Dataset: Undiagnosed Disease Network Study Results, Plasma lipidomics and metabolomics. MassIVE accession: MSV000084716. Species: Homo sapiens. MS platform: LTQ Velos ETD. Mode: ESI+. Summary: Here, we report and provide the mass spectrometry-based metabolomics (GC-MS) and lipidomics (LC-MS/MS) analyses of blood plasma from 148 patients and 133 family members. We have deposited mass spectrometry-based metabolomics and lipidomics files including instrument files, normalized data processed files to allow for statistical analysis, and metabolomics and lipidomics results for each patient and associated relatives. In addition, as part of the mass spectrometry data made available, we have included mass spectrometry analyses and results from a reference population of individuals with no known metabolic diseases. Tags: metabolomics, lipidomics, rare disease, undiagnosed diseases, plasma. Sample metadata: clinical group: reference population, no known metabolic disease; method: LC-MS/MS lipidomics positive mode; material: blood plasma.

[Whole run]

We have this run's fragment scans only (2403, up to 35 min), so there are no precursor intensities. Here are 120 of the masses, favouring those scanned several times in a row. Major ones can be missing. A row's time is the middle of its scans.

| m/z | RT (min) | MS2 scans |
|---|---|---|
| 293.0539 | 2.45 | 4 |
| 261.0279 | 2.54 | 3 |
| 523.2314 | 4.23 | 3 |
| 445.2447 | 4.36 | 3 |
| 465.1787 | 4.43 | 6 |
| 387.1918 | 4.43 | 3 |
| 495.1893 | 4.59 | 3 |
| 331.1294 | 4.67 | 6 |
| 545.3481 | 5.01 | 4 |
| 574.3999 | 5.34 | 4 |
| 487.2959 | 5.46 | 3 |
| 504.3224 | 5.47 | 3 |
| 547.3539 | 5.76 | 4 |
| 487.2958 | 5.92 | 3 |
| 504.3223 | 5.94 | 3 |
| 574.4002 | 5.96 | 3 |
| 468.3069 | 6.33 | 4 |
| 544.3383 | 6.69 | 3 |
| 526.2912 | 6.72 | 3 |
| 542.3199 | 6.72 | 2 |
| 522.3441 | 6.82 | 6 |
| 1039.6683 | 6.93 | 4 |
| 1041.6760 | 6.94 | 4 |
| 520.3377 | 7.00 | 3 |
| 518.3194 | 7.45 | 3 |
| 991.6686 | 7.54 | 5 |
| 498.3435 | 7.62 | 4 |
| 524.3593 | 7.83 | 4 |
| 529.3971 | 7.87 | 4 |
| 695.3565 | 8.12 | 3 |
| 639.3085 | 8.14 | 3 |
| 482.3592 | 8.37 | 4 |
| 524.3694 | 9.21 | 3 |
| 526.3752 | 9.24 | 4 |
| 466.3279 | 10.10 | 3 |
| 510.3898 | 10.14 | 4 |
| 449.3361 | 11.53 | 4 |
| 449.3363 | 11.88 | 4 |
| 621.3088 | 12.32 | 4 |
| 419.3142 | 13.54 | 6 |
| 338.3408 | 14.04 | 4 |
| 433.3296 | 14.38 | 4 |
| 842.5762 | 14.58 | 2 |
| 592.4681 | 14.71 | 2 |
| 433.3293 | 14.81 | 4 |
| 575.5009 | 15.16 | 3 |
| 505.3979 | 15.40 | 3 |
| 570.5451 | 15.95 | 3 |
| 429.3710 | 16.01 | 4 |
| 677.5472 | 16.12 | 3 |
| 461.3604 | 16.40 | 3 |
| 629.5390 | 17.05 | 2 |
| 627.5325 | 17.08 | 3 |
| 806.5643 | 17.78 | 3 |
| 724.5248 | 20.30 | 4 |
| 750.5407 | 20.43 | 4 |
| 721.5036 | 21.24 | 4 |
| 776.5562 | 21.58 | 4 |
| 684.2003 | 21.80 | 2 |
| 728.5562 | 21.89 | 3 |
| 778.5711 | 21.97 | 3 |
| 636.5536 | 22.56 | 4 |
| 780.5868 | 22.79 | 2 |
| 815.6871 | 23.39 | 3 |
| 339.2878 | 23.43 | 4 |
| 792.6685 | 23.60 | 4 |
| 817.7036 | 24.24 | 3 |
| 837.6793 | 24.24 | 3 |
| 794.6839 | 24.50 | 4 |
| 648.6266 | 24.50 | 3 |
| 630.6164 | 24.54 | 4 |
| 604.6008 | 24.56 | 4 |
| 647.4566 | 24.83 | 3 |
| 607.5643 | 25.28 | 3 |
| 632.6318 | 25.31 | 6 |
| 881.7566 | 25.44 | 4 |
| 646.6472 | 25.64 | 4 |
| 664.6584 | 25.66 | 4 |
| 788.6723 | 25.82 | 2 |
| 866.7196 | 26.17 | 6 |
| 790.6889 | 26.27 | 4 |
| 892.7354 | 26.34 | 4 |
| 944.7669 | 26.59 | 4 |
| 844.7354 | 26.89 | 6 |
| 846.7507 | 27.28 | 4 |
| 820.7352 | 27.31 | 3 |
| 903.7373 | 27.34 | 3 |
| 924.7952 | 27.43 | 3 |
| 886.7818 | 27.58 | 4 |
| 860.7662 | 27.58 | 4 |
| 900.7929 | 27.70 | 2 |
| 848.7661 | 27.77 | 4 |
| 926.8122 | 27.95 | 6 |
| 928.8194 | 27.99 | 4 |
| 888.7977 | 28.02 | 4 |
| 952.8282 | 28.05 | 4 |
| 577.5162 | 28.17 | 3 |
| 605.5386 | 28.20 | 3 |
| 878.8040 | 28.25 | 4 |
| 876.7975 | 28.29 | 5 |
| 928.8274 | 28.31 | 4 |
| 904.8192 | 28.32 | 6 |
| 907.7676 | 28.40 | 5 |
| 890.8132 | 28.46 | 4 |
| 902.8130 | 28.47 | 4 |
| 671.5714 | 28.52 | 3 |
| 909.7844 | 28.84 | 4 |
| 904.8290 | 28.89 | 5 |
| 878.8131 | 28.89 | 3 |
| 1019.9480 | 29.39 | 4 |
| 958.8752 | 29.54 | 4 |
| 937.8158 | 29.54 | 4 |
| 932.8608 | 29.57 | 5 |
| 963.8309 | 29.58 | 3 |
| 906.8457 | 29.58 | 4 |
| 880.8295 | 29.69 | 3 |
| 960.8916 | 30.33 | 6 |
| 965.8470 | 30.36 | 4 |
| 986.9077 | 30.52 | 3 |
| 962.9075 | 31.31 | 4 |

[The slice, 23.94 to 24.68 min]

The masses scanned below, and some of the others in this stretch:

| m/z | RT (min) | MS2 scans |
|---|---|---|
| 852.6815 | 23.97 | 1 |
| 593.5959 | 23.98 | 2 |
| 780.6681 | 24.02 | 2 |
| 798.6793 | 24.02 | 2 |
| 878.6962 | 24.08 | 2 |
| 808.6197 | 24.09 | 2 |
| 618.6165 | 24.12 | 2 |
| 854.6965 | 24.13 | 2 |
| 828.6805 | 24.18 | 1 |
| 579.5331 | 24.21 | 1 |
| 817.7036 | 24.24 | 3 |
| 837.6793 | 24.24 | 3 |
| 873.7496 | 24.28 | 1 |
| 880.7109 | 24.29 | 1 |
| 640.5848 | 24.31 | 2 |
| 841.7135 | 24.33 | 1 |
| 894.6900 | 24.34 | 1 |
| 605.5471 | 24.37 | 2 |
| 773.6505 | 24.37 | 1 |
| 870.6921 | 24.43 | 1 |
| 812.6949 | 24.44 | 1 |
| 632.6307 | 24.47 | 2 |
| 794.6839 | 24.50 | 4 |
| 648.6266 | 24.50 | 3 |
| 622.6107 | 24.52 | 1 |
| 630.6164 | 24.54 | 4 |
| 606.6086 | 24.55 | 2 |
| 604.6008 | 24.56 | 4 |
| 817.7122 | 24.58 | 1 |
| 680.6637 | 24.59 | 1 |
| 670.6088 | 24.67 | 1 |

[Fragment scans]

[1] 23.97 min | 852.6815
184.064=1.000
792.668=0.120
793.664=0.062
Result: Best ion formula, uncertain: C50H95NO7P+. A better scan would help confirm this. Estimated probability 0.70.

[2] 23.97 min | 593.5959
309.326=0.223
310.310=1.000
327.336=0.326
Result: [M+H]+ of C38H76N2O2; probably CCCCCCCCCCCCCCCCCC(=O)NCCNC(=O)CCCCCCCCCCCCCCCCC or a near isomer. Estimated probability 0.75. Likely class: Fatty Acyls.
Assigned peaks: 327.336: C20H43N2O+; 310.310: C20H40NO+; 309.326: C20H41N2+

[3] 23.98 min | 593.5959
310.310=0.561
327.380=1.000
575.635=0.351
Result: Best ion formula, uncertain: C38H77N2O2+. Some main peaks are unassigned, so the spectrum may be mixed.

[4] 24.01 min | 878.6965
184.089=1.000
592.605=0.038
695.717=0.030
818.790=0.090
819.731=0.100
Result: Best ion formula, uncertain: C52H97NO7P+. A better scan would help confirm this.

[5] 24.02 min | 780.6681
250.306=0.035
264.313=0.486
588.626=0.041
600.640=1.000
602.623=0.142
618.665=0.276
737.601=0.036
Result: Best ion formula, uncertain: C47H90NO7+. A better scan would help confirm this.

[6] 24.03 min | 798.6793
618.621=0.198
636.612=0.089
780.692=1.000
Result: Best ion formula, uncertain: C47H92NO8+. Some main peaks are unassigned, so the spectrum may be mixed.

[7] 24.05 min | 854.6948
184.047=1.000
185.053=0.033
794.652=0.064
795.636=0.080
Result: Best ion formula, uncertain: C50H97NO7P+. A better scan would help confirm this.

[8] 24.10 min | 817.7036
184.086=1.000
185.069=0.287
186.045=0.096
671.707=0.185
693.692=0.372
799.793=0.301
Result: Best ion formula, uncertain: C47H96N2O6P+. What was isolated is the M+2 isotope of that ion.

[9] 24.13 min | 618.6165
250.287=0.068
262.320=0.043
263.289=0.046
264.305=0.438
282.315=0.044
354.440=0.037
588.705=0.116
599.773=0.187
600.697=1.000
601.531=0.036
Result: The ion is C41H80NO2+. A better scan would help confirm this. Some main peaks are unassigned, so the spectrum may be mixed.

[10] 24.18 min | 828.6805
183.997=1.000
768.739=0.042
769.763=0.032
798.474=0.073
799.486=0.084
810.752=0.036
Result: The ion is C48H95NO7P+. A better scan would help confirm this. Some main peaks are unassigned, so the spectrum may be mixed.

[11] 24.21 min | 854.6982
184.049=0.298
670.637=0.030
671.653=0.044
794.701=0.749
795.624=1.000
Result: Best ion formula, uncertain: C50H97NO7P+. A better scan would help confirm this. Estimated probability 0.70.
Assigned peaks: 795.624: C47H88O7P+

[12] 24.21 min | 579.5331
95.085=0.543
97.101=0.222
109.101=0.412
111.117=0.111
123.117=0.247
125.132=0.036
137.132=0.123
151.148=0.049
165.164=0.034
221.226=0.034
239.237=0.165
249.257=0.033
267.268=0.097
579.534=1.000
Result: Best ion formula, uncertain: C37H71O4+.
Assigned peaks: 579.534: precursor; 267.268: C18H35O+; 249.257: C18H33+; 239.237: C16H31O+; 221.226: C16H29+; 165.164: C12H21+; 151.148: C11H19+; 137.132: C10H17+; 125.132: C9H17+; 123.117: C9H15+; 111.117: C8H15+; 109.101: C8H13+; 97.101: C7H13+; 95.085: C7H11+

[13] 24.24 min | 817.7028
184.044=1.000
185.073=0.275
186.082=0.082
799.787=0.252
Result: Best ion formula, uncertain: C47H96N2O6P+. What was isolated is the M+2 isotope of that ion.

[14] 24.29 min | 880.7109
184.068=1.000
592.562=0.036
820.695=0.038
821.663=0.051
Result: Best ion formula, uncertain: C52H99NO7P+. Some main peaks are unassigned, so the spectrum may be mixed.

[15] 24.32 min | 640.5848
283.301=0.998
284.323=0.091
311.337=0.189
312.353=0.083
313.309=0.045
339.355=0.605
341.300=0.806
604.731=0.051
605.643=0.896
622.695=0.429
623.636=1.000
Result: Best ion formula, uncertain: C39H78NO5+. Some main peaks are unassigned, so the spectrum may be mixed.

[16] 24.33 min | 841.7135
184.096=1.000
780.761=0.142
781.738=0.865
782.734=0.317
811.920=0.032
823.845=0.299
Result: Best ion formula, uncertain: C49H98N2O6P+. A better scan would help confirm this.

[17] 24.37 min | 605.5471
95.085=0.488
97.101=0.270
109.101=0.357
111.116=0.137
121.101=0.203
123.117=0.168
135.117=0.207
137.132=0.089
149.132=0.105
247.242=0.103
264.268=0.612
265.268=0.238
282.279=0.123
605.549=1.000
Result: Best ion formula, uncertain: C39H73O4+. A better scan would help confirm this. Estimated probability 0.71.
Assigned peaks: 605.549: precursor; 247.242: C18H31+; 149.132: C11H17+; 137.132: C10H17+; 135.117: C10H15+; 123.117: C9H15+; 121.101: C9H13+; 111.116: C8H15+; 109.101: C8H13+; 97.101: C7H13+; 95.085: C7H11+

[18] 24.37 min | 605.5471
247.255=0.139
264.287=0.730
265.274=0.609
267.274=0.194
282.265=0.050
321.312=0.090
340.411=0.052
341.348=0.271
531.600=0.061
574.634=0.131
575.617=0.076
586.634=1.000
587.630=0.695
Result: Best ion formula, uncertain: C39H73O4+. A better scan would help confirm this.

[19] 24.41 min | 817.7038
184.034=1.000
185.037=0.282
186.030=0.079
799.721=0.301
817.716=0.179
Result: Best ion formula, uncertain: C47H96N2O6P+. What was isolated is the M+2 isotope of that ion.

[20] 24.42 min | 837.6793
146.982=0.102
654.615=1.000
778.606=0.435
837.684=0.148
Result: Likely the lipid SM 42:1;O2 (C47H95N2O6P, [M+Na]+). Estimated probability 0.83.
Assigned peaks: 837.684: precursor; 778.606: C44H86NNaO6P+; 146.982: C2H5NaO4P+

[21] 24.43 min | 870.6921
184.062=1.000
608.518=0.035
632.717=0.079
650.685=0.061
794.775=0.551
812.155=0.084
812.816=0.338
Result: Best ion formula, uncertain: C50H97NO8P+.

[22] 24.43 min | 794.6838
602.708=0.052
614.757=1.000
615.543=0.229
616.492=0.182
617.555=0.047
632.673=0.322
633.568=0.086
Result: The ion is C48H92NO7+. A better scan would help confirm this. Some main peaks are unassigned, so the spectrum may be mixed.

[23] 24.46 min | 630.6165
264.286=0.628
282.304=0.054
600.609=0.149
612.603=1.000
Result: Best ion formula, uncertain: C42H80NO2+. A better scan would help confirm this.

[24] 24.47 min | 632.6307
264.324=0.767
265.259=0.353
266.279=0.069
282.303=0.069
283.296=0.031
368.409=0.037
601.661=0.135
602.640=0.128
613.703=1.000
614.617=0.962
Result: Reads as inorganic or metal-containing ion. Estimated probability 0.80.

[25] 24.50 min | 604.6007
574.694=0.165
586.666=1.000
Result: Best ion formula, uncertain: C40H78NO2+. A better scan would help confirm this. Some main peaks are unassigned, so the spectrum may be mixed.

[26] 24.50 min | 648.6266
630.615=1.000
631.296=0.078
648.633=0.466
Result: C42H82NO3+; most likely C42H81NO3 as [M+H]+. No structure assigned. Estimated probability 0.81. Likely class: Sphingolipids.
Assigned peaks: 648.633: precursor; 630.615: C42H80NO2+

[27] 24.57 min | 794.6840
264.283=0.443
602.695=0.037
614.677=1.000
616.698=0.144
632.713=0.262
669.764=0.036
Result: The ion is C48H92NO7+. A better scan would help confirm this.

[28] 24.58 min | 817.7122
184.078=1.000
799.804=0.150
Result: The ion is C47H98N2O6P+. A better scan would help confirm this.

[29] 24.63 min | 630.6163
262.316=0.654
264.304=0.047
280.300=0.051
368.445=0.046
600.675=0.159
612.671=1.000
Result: Appears at about the same time as scan 26, and together they fit one molecule, C42H81NO3, as [M+H]+ there and [M+H-H2O]+ here. The ion is then C42H80NO2+.

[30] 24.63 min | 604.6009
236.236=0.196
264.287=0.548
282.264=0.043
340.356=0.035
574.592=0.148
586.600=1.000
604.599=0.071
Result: Best ion formula, uncertain: C40H78NO2+. Some main peaks are unassigned, so the spectrum may be mixed.

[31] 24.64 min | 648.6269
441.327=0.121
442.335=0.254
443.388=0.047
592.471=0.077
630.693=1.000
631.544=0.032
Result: Best ion formula, uncertain: C42H82NO3+. A better scan would help confirm this.

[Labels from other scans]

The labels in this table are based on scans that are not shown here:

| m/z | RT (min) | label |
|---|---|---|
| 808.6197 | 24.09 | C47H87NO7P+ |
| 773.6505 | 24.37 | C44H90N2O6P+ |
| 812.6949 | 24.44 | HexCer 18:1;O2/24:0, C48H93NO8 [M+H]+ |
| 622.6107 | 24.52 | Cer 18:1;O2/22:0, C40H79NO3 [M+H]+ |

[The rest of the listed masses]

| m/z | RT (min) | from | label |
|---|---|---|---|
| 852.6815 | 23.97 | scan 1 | tentatively C50H95NO7P+ |
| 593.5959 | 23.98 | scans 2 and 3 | likely CCCCCCCCCCCCCCCCCC(=O)NCCNC(=O)CCCCCCCCCCCCCCCCC or an isomer, C38H76N2O2 [M+H]+, usually a lab contaminant |
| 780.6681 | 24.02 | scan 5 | tentatively C47H90NO7+ |
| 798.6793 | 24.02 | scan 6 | tentatively C47H92NO8+ (the spectrum may be mixed) |
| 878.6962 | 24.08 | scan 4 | tentatively C52H97NO7P+ |
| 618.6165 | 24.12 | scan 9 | probably C41H80NO2+ (the spectrum may be mixed) |
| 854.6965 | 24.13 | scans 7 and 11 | tentatively C50H97NO7P+ |
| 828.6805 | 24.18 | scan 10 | probably C48H95NO7P+ (the spectrum may be mixed) |
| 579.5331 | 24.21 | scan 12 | tentatively C37H71O4+ |
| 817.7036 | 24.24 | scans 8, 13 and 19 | perhaps an isotope peak of C47H96N2O6P+ |
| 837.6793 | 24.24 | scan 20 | likely SM 42:1;O2, C47H95N2O6P [M+Na]+ |
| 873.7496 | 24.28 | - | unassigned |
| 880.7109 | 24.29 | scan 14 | tentatively C52H99NO7P+ (the spectrum may be mixed) |
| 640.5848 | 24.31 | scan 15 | tentatively C39H78NO5+ (the spectrum may be mixed) |
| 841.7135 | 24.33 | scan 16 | tentatively C49H98N2O6P+ |
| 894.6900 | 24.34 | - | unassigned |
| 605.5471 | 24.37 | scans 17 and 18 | tentatively C39H73O4+ |
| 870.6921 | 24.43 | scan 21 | tentatively C50H97NO8P+ |
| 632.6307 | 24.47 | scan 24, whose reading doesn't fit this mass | unassigned |
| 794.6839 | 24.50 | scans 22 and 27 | probably C48H92NO7+ (the spectrum may be mixed) |
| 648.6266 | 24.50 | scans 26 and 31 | probably C42H81NO3 [M+H]+ |
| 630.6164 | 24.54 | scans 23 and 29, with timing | probably [M+H-H2O]+ of the molecule that gives 648.6266 (C42H81NO3) |
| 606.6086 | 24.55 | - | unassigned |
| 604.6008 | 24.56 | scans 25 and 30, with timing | probably [M+H-H2O]+ of the molecule that gives 622.6107 (Cer 18:1;O2/22:0) |
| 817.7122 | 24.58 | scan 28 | probably C47H98N2O6P+ |
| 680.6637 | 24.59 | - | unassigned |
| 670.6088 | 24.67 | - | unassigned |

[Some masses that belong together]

- At 24.50 min, 2 masses probably come from one molecule, C42H81NO3: 648.6266 [M+H]+ and 630.6164 [M+H-H2O]+.
- At 24.52 min, 2 masses probably come from one molecule, Cer 18:1;O2/22:0 (C40H79NO3): 622.6107 [M+H]+ and 604.6008 [M+H-H2O]+.